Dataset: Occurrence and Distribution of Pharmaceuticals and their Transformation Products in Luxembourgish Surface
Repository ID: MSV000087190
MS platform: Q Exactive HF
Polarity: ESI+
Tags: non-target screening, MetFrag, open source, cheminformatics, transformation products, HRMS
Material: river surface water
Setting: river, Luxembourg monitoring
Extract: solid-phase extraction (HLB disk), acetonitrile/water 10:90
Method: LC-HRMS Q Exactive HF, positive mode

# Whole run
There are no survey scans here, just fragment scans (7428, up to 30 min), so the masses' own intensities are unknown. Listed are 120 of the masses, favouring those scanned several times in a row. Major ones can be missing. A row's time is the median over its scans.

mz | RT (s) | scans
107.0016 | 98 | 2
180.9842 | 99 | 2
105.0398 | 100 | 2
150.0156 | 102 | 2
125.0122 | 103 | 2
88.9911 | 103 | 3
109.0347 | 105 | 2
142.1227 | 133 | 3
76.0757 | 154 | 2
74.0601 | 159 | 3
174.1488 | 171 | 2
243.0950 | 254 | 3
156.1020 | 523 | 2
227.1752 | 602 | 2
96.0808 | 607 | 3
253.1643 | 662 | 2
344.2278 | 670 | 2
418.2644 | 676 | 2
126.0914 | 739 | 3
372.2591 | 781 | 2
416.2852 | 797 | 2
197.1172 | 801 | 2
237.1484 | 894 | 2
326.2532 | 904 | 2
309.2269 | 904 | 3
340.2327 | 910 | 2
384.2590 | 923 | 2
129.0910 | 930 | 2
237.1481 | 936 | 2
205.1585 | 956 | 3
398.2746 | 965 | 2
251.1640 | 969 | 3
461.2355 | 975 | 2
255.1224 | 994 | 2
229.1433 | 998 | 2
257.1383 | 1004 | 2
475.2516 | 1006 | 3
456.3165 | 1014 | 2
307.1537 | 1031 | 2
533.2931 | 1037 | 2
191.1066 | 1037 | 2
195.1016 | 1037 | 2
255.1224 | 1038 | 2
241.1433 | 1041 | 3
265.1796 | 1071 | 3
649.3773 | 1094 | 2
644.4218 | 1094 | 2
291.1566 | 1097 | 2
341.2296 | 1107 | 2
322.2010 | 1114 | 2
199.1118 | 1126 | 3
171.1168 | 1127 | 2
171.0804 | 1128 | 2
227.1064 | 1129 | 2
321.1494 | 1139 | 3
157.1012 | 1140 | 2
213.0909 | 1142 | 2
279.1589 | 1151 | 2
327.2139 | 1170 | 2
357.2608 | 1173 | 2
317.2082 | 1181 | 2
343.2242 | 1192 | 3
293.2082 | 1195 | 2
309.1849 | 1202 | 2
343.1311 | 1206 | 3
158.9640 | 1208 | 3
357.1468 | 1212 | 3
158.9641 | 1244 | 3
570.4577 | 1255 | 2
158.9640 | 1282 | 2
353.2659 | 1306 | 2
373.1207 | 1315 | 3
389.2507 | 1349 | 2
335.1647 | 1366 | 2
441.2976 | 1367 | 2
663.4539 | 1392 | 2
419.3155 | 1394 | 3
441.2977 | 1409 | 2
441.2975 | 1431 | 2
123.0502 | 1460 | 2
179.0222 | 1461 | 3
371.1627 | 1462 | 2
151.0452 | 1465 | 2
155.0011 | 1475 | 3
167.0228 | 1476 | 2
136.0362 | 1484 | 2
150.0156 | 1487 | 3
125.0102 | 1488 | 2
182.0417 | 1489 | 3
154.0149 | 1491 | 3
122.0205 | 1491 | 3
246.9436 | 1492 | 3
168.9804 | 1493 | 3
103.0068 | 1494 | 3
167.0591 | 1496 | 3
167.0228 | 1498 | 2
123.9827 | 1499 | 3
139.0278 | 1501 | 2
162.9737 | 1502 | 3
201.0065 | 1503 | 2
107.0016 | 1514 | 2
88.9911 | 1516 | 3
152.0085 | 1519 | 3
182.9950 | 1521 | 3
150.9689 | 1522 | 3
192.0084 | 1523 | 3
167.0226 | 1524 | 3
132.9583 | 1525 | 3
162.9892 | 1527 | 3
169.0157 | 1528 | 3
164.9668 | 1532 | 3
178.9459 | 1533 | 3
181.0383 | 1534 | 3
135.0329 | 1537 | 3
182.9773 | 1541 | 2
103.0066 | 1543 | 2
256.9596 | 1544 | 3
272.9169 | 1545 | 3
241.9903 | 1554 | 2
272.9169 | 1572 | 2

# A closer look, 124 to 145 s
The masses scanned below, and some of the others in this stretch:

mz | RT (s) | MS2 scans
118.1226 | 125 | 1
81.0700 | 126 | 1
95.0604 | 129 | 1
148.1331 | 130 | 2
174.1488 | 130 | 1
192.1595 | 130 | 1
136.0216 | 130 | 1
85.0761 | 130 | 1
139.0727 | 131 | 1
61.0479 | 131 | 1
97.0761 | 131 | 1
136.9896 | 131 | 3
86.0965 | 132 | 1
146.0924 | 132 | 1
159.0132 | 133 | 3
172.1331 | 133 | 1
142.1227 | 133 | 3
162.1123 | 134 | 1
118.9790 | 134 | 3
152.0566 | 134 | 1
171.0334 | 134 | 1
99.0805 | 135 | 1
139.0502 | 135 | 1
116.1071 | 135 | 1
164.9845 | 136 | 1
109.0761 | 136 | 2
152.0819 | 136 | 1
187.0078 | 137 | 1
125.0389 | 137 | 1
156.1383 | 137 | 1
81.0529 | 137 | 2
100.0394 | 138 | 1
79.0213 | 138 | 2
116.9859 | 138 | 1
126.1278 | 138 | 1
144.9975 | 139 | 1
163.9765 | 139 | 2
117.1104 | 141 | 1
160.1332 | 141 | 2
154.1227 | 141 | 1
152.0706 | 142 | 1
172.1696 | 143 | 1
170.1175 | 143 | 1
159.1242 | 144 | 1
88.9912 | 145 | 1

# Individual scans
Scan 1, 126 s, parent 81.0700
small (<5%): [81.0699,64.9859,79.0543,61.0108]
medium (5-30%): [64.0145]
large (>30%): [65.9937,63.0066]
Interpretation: The ion is C6H9+. Possibly formed in the source.

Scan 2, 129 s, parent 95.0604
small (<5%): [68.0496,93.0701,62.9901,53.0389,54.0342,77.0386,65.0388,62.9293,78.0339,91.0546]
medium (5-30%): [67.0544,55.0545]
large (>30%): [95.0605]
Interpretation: Likely formula C5H6N2 ([M+H]+, ion C5H7N2+).

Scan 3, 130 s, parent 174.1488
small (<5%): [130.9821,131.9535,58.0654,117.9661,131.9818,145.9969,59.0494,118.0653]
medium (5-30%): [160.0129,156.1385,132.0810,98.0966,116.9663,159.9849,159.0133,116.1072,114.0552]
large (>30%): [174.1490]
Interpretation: The ion is C9H20NO2+.

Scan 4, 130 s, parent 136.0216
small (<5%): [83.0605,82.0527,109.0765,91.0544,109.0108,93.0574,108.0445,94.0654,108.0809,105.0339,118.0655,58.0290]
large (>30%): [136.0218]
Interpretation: Tentative composition C7H6NS+.

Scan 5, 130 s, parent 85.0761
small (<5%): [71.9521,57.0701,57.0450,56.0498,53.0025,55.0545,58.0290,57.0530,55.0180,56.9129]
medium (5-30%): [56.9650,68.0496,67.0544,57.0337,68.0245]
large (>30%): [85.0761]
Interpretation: Tentative composition C4H9N2+.

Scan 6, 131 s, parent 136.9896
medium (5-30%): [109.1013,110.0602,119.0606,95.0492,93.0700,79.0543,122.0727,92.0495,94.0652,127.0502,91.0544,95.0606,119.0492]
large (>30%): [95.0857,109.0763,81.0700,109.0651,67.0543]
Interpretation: Not annotated.

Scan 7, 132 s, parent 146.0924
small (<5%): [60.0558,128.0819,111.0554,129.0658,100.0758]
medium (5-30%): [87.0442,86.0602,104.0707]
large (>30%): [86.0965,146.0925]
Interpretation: The ion is C5H12N3O2+.

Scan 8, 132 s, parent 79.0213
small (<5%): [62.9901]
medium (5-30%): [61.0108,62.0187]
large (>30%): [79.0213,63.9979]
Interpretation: Best structure, with high confidence: Dimethyl sulfoxide, C[S+](C)[O-] (C2H6OS, [M+H]+). (p = 0.90).
Ranked candidates for C2H6OS [M+H]+: Dimethyl sulfoxide, C[S+](C)[O-], p=0.90 | not listed, p=0.10
Peak formulas, by exact mass: 61.0108 = C2H5S+ loss of H2O | 79.0213 = C2H7OS+ (precursor)

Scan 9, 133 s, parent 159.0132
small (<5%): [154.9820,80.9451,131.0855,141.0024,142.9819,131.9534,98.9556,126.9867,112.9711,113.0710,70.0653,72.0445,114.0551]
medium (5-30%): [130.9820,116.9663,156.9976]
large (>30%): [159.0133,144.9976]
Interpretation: Mass differences fit C2H4 to 130.9820, C3H6 to 116.9663.

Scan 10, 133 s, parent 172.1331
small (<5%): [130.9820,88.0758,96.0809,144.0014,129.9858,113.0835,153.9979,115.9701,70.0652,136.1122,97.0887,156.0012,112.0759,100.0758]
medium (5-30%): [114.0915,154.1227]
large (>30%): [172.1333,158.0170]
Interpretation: The ion is C9H18NO2+.

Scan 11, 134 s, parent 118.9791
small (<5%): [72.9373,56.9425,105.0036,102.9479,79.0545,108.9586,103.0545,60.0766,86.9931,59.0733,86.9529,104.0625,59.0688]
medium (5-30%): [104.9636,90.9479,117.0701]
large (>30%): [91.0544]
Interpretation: Not annotated.

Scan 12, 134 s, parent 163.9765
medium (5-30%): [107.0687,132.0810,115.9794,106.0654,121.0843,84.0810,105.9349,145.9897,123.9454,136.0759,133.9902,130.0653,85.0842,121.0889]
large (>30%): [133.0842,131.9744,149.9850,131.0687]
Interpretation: Likely iron adduct ion: FeC3H8O4+. (p = 0.95)

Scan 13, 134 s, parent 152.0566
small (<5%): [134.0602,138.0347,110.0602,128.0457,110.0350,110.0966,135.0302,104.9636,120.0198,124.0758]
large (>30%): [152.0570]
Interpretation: Tentative composition C5H6N5O+.

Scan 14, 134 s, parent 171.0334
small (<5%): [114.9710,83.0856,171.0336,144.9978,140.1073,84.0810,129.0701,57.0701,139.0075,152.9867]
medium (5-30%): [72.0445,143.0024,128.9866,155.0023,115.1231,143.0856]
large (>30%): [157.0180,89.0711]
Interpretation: Likely calcium adduct ion: CaC7H10NNa+. (p = 0.72)

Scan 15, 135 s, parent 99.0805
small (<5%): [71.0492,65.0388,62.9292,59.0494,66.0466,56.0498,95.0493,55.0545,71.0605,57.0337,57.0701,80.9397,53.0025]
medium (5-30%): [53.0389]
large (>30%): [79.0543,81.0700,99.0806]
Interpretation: Likely formula C6H10O ([M+H]+, ion C6H11O+). (p = 0.76).
Ranked candidates for C6H10O [M+H]+: Cyclohexanone, O=C1CCCCC1, p=0.12 | 3-methylcyclopentanone, CC1CCC(=O)C1, p=0.08 | 4-hexen-3-one, CC=CC(=O)CC, p=0.07 | not listed, p=0.73
Peak formulas, by exact mass: 53.0389 = C4H5+ loss of C2H6O | 71.0492 = C4H7O+ loss of C2H4 | 81.0700 = C6H9+ loss of H2O | 99.0806 = C6H11O+ (precursor)

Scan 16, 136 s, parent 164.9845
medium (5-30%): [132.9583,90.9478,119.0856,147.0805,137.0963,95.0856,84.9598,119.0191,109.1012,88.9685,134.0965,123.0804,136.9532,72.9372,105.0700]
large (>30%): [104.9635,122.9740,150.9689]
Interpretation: Likely iron adduct ion: FeC3H9O4+. (p = 0.97)

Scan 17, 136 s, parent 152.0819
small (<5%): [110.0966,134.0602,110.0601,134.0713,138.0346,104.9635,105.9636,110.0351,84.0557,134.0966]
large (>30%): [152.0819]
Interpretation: Likely formula C7H9N3O ([M+H]+, ion C7H10N3O+).

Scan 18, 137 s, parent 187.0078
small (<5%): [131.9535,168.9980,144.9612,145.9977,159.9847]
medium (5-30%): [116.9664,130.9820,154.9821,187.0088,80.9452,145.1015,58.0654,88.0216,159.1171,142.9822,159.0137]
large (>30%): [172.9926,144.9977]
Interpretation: Mass differences fit CH4O to 154.9821, C2H2O to 144.9977.

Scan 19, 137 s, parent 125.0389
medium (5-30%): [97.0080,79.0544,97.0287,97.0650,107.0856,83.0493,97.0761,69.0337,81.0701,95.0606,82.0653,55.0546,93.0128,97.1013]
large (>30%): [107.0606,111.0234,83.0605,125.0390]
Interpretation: Mass differences fit C2H4 to 97.0080.

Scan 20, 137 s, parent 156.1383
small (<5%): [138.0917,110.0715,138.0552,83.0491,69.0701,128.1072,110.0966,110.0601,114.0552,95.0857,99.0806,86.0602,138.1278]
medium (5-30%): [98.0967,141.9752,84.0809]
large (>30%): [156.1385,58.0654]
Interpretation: Likely Triacetonamine, CC1(C)CC(=O)CC(C)(C)N1 (C9H17NO, [M+H]+). (p = 0.71).
Ranked candidates for C9H17NO [M+H]+: Triacetonamine, CC1(C)CC(=O)CC(C)(C)N1, p=0.71 | not listed, p=0.29
Peak formulas, by exact mass: 58.0654 = C3H8N+ loss of C6H10O | 84.0809 = C5H10N+ tetrahydropyridinium (piperidine type) | 98.0967 = C6H12N+ loss of C3H6O | 156.1385 = C9H18NO+ (precursor)

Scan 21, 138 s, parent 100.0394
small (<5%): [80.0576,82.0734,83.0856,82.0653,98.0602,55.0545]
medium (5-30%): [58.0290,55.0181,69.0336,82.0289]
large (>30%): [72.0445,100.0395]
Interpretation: Tentatively Succinimide, O=C1CCC(=O)N1 (C4H5NO2, [M+H]+). (p = 0.53).
Ranked candidates for C4H5NO2 [M+H]+: Succinimide, O=C1CCC(=O)N1, p=0.53 | 5-iminooxolan-2-one, N=C1CCC(=O)O1, p=0.12 | not listed, p=0.35
Peak formulas, by exact mass: 55.0181 = C3H3O+ loss of CH3NO | 58.0290 = C2H4NO+ loss of C2H2O | 72.0445 = C3H6NO+ loss of CO | 82.0289 = C4H4NO+ loss of H2O | 100.0395 = C4H6NO2+ (precursor)

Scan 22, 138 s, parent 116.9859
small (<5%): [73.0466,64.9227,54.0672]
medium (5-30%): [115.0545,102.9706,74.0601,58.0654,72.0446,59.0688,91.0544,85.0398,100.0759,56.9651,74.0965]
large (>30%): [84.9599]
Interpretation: Likely calcium adduct ion: CaC2H5O3+. (p = 0.66)

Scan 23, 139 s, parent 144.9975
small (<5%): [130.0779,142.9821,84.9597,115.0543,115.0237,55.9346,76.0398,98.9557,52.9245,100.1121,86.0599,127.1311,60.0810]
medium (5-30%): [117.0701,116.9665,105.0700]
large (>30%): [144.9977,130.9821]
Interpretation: Likely inorganic or metal-containing ion. (p = 0.80)

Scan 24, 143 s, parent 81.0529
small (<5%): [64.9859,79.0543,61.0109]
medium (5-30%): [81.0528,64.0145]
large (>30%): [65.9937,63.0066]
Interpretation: Tentative composition C5H6N+. The selected precursor is its M+1 isotope peak.

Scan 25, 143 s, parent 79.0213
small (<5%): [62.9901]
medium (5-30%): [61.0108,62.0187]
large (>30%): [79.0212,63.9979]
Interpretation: Best structure, with high confidence: Dimethyl sulfoxide, C[S+](C)[O-] (C2H6OS, [M+H]+). (p = 0.90).
Ranked candidates for C2H6OS [M+H]+: Dimethyl sulfoxide, C[S+](C)[O-], p=0.90 | not listed, p=0.10
Peak formulas, by exact mass: 61.0108 = C2H5S+ loss of H2O | 79.0212 = C2H7OS+ (precursor)

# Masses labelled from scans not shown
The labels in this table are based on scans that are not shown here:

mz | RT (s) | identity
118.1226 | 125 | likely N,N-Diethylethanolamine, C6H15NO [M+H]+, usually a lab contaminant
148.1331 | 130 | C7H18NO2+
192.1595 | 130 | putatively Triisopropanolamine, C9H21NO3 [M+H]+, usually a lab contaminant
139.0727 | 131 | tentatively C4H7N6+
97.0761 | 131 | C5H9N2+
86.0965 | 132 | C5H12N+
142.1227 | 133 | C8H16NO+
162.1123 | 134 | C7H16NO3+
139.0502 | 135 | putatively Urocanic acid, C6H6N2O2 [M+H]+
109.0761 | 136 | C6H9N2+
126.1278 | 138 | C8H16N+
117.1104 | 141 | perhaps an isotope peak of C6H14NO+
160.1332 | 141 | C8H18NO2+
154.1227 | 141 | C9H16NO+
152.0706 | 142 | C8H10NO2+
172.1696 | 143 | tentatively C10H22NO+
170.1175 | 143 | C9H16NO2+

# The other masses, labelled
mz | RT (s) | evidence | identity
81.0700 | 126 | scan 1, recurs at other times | probably C6H9+ (perhaps background, or a peak's tail)
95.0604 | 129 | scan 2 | probably C5H6N2 [M+H]+
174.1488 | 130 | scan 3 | probably C9H20NO2+
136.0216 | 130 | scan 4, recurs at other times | tentatively C7H6NS+ (perhaps background, or a peak's tail)
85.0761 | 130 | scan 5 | tentatively C4H9N2+
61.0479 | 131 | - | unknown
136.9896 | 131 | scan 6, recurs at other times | unknown (perhaps background, or a peak's tail)
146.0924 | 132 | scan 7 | probably C5H12N3O2+
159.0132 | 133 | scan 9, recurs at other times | unknown (perhaps background, or a peak's tail)
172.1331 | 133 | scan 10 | probably C9H18NO2+
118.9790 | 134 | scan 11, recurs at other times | unknown (perhaps background, or a peak's tail)
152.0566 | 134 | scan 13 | tentatively C5H6N5O+
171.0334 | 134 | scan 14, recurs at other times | probably a calcium adduct ion (perhaps background, or a peak's tail)
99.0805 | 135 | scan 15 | probably C6H10O [M+H]+
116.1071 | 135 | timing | probably [M+NH4]+ of the molecule that gives 99.0805 (C6H10O)
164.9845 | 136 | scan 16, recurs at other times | probably an iron adduct ion (perhaps background, or a peak's tail)
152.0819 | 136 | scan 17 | probably C7H9N3O [M+H]+
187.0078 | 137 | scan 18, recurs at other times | unknown (perhaps background, or a peak's tail)
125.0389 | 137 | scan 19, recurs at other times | unknown (perhaps background, or a peak's tail)
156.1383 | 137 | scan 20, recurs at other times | likely Triacetonamine, C9H17NO [M+H]+, usually a lab contaminant (perhaps background, or a peak's tail)
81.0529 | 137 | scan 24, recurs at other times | perhaps an isotope peak of C5H6N+ (perhaps background, or a peak's tail)
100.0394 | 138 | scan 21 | tentatively Succinimide, C4H5NO2 [M+H]+
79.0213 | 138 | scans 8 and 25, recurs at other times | Dimethyl sulfoxide, C2H6OS [M+H]+, usually a lab contaminant (perhaps background, or a peak's tail)
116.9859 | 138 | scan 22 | probably a calcium adduct ion
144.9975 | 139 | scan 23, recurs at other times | probably an inorganic or metal-containing ion (perhaps background, or a peak's tail)
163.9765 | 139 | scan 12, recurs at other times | probably an iron adduct ion (perhaps background, or a peak's tail)
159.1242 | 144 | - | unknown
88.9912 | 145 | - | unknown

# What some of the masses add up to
- At 135 s, 2 masses probably come from one molecule, C6H10O: 99.0805 [M+H]+ and 116.1071 [M+NH4]+.